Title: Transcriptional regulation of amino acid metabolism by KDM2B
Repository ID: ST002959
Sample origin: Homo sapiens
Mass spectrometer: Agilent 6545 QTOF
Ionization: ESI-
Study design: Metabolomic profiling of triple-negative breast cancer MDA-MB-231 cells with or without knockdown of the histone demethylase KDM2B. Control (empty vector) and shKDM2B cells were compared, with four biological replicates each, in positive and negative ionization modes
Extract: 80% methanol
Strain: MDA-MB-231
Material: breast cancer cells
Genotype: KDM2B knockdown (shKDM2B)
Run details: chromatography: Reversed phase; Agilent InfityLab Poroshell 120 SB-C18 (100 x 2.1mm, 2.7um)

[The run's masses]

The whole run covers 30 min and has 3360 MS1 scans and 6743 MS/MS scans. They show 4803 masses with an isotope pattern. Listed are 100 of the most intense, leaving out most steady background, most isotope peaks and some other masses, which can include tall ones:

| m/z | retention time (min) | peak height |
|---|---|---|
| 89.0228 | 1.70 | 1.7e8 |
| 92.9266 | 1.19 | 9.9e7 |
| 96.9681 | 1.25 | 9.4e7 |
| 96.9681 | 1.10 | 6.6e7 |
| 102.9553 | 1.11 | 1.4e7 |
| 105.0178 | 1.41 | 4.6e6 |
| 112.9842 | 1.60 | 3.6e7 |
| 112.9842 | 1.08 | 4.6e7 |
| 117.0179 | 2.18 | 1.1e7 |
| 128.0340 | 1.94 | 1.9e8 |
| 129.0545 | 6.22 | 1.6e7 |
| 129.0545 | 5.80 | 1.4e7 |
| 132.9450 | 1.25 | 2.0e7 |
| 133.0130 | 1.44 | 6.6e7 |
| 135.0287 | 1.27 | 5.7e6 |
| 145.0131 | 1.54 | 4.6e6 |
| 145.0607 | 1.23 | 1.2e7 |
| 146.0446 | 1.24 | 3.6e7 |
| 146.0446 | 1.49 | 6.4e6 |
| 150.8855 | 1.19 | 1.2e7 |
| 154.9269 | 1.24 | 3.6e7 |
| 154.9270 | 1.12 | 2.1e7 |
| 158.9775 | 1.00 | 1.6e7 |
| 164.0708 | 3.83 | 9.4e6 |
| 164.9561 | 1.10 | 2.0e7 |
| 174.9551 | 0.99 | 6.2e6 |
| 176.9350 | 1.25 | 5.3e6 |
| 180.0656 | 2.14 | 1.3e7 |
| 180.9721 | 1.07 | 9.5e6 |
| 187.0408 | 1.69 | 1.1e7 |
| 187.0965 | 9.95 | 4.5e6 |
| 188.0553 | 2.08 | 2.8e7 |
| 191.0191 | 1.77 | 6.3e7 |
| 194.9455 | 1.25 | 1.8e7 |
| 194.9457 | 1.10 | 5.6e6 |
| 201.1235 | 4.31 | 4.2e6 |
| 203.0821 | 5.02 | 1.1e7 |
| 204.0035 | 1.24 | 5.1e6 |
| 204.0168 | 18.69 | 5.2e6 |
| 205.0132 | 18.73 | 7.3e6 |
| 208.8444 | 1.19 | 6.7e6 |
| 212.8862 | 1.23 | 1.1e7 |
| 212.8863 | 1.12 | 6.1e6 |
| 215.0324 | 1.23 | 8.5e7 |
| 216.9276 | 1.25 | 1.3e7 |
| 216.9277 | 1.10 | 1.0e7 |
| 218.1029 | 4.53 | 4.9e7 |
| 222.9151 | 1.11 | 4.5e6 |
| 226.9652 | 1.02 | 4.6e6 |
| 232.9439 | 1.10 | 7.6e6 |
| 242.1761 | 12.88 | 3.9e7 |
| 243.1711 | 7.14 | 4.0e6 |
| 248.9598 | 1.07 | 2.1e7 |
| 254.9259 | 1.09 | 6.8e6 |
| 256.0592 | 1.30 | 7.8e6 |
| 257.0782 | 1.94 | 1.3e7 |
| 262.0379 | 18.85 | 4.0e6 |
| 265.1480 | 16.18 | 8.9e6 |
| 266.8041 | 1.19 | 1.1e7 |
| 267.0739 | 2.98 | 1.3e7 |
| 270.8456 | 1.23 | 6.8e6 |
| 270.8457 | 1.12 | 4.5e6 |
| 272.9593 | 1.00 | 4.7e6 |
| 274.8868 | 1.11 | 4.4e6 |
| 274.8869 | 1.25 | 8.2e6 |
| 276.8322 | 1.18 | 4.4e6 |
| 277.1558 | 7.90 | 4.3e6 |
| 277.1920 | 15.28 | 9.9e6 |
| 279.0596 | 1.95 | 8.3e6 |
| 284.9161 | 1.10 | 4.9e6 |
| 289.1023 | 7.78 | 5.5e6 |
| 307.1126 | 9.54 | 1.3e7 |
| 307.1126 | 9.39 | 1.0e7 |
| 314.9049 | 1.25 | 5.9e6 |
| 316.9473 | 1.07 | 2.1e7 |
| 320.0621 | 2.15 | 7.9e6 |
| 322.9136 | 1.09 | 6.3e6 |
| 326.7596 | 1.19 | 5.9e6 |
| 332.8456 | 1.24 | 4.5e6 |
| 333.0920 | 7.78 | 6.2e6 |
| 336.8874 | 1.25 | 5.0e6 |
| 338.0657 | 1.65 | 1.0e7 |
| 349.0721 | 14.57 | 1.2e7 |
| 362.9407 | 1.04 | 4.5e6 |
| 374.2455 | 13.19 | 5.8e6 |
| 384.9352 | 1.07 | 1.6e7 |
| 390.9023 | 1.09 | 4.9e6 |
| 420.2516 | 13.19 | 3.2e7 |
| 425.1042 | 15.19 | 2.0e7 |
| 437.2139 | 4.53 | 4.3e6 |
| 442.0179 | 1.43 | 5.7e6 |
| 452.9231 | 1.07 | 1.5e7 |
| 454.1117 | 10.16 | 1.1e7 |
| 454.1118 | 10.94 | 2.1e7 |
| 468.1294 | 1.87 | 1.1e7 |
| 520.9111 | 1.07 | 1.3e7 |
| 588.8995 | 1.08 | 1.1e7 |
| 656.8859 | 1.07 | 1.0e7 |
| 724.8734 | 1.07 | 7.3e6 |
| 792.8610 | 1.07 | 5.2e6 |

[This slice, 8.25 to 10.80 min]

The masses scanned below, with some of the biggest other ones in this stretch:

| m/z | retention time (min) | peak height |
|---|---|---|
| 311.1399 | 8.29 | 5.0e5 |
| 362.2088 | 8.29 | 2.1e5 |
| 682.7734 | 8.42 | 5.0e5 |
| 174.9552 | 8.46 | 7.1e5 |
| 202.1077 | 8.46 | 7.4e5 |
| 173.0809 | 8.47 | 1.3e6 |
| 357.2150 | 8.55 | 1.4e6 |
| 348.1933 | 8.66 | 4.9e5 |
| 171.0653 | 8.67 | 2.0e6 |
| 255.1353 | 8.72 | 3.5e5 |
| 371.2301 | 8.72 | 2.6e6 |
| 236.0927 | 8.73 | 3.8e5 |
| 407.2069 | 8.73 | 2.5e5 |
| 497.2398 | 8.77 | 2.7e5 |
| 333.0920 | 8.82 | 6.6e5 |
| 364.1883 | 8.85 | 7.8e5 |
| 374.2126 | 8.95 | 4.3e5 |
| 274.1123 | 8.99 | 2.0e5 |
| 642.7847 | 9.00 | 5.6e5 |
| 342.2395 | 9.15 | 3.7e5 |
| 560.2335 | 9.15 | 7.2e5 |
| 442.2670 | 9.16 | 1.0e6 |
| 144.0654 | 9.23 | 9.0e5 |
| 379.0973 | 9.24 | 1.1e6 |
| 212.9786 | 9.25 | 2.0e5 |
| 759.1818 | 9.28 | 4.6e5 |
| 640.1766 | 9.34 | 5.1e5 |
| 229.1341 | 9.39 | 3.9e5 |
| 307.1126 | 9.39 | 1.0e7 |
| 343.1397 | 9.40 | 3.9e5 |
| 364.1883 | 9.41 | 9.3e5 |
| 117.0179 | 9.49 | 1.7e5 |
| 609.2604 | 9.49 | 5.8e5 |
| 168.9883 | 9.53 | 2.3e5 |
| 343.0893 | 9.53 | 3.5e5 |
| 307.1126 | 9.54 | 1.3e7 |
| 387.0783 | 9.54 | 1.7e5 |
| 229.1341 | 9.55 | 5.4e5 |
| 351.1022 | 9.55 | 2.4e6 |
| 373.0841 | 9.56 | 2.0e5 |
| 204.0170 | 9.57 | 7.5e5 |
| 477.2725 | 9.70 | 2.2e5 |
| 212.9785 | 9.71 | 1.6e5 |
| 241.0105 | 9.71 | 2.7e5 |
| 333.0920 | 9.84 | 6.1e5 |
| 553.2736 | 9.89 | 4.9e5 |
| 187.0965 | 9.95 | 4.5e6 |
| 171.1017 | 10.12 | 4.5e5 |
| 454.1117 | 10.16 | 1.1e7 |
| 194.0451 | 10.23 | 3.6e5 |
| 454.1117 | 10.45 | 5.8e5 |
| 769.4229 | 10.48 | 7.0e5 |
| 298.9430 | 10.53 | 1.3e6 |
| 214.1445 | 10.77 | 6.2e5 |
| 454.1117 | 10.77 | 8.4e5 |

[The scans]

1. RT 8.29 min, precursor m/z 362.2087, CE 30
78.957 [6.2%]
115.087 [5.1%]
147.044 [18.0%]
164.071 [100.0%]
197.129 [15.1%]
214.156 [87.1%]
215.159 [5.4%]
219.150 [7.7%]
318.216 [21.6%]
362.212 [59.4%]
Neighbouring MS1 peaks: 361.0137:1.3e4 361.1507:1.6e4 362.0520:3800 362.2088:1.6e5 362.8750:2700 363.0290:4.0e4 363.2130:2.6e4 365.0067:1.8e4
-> Losses from the precursor: CO2 to 318.216. Formula candidates: C19H28N3O4- 0.77. The first would be C19H29N3O4 as [M-H]-. Under C19H28N3O4-: fragments: 318.216 C18H28N3O2-, 164.071 C9H10NO2-, 147.044 C9H7O2-, 115.087 C5H11N2O-. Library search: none.

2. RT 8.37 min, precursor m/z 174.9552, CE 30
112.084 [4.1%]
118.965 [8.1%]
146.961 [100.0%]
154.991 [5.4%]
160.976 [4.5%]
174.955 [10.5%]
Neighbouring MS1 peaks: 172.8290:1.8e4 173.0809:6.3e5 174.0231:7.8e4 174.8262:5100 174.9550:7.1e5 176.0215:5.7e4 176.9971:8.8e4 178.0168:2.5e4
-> Reads as calcium adduct ion (CaC3H3O6-). This scan alone may not settle the call. Confidence 0.79.

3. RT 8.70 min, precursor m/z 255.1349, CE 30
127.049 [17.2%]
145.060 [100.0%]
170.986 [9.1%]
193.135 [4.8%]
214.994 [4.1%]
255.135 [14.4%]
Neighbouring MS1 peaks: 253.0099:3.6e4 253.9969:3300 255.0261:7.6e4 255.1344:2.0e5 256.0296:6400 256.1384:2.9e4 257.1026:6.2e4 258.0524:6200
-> Tentative composition C12H19N2O4-. The call may need more than this one scan. Confidence 0.80.
Peaks:
  127.049 = C5H7N2O2-
  145.060 = C5H9N2O3-
  255.135 = precursor
Chance of each structure for C12H20N2O4 [M-H]-:
  5-amino-2-(hept-2-enoylamino)-5-oxopentanoic acid, CCCCC=CC(=O)NC(CCC(N)=O)C(=O)O (in silico) 0.08
  N(2)-[(2E)-3-methylhex-2-enoyl]-glutamine, CCCC(C)=CC(=O)NC(CCC(N)=O)C(=O)O 0.05
  something else 0.87

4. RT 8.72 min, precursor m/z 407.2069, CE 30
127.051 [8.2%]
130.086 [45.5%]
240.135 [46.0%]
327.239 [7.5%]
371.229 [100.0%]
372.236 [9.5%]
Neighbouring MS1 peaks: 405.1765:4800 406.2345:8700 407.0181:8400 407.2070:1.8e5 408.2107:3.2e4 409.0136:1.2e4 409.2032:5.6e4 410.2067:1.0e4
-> The ion is C17H32ClN4O5-. This ion alone may not settle the call.

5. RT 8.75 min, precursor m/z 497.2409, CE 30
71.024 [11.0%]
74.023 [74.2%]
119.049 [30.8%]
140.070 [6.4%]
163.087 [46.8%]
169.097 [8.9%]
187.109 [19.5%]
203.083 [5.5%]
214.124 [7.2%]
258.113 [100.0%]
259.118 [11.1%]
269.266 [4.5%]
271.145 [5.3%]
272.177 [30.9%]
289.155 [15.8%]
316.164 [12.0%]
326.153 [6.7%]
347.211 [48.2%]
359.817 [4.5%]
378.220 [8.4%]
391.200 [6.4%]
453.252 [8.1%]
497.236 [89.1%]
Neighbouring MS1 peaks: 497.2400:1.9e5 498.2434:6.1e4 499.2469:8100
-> C26H33N4O6-; most likely C26H34N4O6 as [M-H]-. No structure assigned. Confidence 0.85.
Peaks:
  71.024 = C2H3N2O-
  74.023 = C2H4NO2-
  119.049 = C8H7O-
  140.070 = C7H10NO2-
  163.087 = C9H11N2O-
  169.097 = C8H13N2O2-
  258.113 = C15H16NO3-
  289.155 = C16H21N2O3-
  316.164 = C17H22N3O3-
  326.153 = C23H20NO-
  347.211 = C23H27N2O-
  391.200 = C24H27N2O3-
  497.236 = precursor

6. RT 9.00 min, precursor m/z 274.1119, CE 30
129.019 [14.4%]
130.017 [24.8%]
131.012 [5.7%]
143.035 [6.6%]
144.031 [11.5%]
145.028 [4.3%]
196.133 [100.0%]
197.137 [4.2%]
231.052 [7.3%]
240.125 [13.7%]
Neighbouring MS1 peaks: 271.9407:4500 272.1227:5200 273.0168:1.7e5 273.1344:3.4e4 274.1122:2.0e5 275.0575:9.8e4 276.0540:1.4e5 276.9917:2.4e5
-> Formula candidates: C12H20NO4S- 0.16. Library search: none.

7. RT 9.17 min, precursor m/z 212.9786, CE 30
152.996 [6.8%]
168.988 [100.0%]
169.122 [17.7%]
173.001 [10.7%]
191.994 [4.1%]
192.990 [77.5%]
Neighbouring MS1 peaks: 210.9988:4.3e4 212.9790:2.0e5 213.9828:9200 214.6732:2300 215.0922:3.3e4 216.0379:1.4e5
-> C4HF7O2, seen as [M-H]-; assigned to PFBA, O=C(O)C(F)(F)C(F)(F)C(F)(F)F.

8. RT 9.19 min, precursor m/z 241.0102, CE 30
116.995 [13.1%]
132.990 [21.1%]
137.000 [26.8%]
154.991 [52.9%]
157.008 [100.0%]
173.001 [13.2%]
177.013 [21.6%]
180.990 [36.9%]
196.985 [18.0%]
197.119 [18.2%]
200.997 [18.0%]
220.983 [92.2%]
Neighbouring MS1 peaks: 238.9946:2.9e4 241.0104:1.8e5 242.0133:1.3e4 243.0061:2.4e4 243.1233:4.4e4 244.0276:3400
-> Tentative composition C6H4F7O2-.

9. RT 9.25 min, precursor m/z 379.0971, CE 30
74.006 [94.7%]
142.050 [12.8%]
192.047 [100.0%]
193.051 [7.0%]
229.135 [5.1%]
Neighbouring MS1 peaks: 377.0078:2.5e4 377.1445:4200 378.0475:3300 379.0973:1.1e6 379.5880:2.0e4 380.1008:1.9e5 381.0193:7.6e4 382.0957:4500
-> C17H19N2O6S-; most likely C17H20N2O6S as [M-H]-. No structure assigned. Confidence 0.99.
Peaks:
  74.006 = C2H4NS-
  142.050 = C6H8NO3-
  192.047 = C10H10NOS-
Chance of each structure for C17H20N2O6S [M-H]-:
  CC1(C)SC(C(NC(=O)Cc2ccccc2)C(=O)O)N(C=O)C1C(=O)O 0.17
  CC1(C)SC2C(NC(=O)C(C(=O)O)c3ccccc3)C(O)N2C1C(=O)O 0.12
  CC1(C)SC(C(C=O)NC(=O)C(C(=O)O)c2ccccc2)NC1C(=O)O 0.05
  CC1(NC(=O)Cc2ccccc2)SC(C)(C)C(C(=O)O)(C(=O)O)N1C=O 0.05
  something else 0.61

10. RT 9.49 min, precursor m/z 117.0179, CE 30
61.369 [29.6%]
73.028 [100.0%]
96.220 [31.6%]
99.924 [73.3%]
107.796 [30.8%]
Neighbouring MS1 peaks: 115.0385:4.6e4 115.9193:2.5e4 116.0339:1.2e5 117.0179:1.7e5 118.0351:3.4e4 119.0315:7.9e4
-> Reads as inorganic or metal-containing ion. This scan alone may not settle the call. Confidence 0.78.

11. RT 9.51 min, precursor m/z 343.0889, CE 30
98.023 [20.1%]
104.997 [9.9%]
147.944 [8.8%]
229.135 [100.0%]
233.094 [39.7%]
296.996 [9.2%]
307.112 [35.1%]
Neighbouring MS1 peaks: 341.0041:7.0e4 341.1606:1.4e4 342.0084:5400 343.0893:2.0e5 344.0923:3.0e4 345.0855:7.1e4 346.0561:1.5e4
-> Tentative composition C15H20ClN2O3S-. This ion alone may not settle the call.

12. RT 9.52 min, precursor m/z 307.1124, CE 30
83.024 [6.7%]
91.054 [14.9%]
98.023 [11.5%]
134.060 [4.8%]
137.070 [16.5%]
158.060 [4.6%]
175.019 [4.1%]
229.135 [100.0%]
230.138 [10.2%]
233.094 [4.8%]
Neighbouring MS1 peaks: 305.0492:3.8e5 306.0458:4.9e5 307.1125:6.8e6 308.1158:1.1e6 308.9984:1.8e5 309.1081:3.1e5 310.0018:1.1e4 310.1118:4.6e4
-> The ion is C15H19N2O3S-. This scan alone may not settle the call.

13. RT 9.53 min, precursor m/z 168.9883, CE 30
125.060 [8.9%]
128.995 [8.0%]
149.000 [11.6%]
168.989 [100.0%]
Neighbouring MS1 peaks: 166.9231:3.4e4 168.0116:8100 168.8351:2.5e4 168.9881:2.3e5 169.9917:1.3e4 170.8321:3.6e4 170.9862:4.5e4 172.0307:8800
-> Reads as inorganic or metal-containing ion. This scan alone may not settle the call. Confidence 0.78.

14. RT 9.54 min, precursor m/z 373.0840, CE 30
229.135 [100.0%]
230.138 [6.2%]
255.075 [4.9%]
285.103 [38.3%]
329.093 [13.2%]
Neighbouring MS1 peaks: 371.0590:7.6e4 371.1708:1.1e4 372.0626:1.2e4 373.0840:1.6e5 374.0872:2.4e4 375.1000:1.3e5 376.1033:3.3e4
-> The ion is C16H18N2NaO5S-. This ion alone may not settle the call.

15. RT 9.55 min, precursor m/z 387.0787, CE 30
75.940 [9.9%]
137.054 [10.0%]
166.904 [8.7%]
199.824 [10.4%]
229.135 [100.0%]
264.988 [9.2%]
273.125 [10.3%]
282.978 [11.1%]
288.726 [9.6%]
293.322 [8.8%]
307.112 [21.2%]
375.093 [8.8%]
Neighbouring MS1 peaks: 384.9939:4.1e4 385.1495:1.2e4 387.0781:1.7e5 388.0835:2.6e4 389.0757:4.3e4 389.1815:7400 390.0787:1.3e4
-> The ion is C16H20ClN2O5S-. This ion alone may not settle the call.

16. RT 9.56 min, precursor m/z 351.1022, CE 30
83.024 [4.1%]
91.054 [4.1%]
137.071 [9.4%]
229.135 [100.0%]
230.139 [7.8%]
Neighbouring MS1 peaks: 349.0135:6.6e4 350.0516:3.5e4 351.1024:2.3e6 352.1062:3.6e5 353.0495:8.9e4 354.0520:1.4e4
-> Elutes with scan 15, and together they fit one molecule, C16H20N2O5S, as [M+Cl]- there and [M-H]- here. The ion is then C16H19N2O5S-.

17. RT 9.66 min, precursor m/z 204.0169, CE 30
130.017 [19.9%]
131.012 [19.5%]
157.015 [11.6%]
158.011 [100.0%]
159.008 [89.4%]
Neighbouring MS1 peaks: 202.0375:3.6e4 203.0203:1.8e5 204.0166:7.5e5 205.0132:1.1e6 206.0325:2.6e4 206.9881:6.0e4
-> Losses from the precursor: CH2O2 to 158.011, C2H2O3 to 130.017. No formula scored well. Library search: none.

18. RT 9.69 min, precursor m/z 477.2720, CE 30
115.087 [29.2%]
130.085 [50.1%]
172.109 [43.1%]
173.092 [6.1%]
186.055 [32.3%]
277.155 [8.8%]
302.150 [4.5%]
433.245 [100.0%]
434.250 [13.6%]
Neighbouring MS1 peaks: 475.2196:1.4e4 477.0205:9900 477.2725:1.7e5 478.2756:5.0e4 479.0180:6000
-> C24H37N4O6-; most likely C24H38N4O6 as [M-H]-. No structure assigned. Confidence 0.98.
Peaks:
  115.087 = C5H11N2O-
  130.085 = C6H12NO2-
  172.109 = C7H14N3O2-
  173.092 = C7H13N2O3-
  186.055 = C11H8NO2-
  277.155 = C15H21N2O3-
Chance of each structure for C24H38N4O6 [M-H]-:
  CC(C)CC(NC(=O)C(Cc1ccccc1)NC(=O)C(NC(=O)C(N)C(C)C)C(C)O)C(=O)O (in silico) 0.05
  CCC(C)C(NC(=O)C(Cc1ccccc1)NC(=O)C(NC(=O)C(N)C(C)C)C(C)O)C(=O)O (in silico) 0.05
  something else 0.90

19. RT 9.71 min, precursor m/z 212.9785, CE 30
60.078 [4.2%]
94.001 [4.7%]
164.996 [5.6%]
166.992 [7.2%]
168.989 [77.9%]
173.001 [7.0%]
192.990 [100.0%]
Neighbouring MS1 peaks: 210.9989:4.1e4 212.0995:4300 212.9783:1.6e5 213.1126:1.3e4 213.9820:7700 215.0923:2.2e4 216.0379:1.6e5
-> The ion is C4F7O2-. This scan alone may not settle the call. Much of the strong signal is not assigned to this ion.

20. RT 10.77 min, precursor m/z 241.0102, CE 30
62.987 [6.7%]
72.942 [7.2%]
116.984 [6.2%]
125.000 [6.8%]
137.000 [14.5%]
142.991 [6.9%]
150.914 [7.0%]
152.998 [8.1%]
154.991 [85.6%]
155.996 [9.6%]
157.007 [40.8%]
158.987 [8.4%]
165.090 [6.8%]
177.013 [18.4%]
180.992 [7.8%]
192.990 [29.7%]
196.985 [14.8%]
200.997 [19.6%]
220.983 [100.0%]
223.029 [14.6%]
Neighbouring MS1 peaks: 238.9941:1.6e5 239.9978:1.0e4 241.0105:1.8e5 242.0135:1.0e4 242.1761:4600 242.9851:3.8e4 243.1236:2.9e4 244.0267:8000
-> C6H4F7O2-; most likely C6H5F7O2 as [M-H]-. No structure assigned.

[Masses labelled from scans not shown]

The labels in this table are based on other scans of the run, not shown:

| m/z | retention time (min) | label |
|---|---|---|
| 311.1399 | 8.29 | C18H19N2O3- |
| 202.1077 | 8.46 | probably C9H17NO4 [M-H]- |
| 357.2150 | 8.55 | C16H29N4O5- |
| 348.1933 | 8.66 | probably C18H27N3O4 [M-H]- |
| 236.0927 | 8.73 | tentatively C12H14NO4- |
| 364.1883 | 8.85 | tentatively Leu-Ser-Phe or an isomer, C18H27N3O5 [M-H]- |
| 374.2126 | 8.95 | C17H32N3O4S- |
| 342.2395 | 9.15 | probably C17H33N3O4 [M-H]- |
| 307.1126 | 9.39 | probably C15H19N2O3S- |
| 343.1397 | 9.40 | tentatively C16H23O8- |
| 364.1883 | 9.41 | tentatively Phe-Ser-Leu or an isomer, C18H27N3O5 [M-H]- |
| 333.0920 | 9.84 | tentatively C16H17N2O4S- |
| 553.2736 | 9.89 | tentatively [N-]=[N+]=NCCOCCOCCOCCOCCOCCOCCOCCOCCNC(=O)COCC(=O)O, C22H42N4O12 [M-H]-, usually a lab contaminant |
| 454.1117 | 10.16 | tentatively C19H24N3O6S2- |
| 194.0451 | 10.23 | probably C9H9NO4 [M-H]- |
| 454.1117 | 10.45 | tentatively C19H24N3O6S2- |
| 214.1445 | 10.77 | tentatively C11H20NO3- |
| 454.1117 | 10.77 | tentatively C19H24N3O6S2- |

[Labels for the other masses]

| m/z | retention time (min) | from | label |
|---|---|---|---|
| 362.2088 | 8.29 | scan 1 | no label |
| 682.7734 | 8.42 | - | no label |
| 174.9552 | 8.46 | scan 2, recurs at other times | probably a calcium adduct ion (perhaps background, or a peak's tail) |
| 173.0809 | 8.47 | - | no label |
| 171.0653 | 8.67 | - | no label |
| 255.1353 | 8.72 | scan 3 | tentatively C12H19N2O4- |
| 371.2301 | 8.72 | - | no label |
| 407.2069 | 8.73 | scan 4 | probably C17H32ClN4O5- |
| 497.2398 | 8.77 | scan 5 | probably C26H34N4O6 [M-H]- |
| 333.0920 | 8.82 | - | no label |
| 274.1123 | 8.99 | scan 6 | no label |
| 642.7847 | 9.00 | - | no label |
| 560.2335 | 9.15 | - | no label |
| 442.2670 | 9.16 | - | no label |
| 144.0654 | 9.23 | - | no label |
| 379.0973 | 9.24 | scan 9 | probably C17H20N2O6S [M-H]- |
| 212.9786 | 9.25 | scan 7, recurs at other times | likely PFBA, C4HF7O2 [M-H]-, usually a lab contaminant (perhaps background, or a peak's tail) |
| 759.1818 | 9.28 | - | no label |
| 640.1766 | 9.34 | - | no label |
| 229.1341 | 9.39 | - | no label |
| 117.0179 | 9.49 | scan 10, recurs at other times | probably an inorganic or metal-containing ion (perhaps background, or a peak's tail) |
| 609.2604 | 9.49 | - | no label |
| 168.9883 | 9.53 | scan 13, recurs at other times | probably an inorganic or metal-containing ion (perhaps background, or a peak's tail) |
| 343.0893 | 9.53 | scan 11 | tentatively C15H20ClN2O3S- |
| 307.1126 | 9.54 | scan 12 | probably C15H19N2O3S- |
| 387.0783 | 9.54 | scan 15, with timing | probably [M+Cl]- of the molecule that gives 351.1022 (C16H20N2O5S) |
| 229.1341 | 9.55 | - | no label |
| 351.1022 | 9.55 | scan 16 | probably C16H20N2O5S [M-H]- |
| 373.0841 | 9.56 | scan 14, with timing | probably [M+Na-2H]- of the molecule that gives 351.1022 (C16H20N2O5S) |
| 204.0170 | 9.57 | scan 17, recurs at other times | no label (perhaps background, or a peak's tail) |
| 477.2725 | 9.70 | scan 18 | probably C24H38N4O6 [M-H]- |
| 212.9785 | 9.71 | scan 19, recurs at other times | probably C4F7O2- (the spectrum may be mixed) (perhaps background, or a peak's tail) |
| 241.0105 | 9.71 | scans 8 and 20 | probably C6H5F7O2 [M-H]- |
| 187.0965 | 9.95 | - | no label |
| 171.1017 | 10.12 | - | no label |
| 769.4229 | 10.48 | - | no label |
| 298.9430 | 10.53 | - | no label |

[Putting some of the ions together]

- At 9.55 min, 3 masses probably come from one molecule, C16H20N2O5S: 351.1022 [M-H]-, 387.0783 [M+Cl]- and 373.0841 [M+Na-2H]-.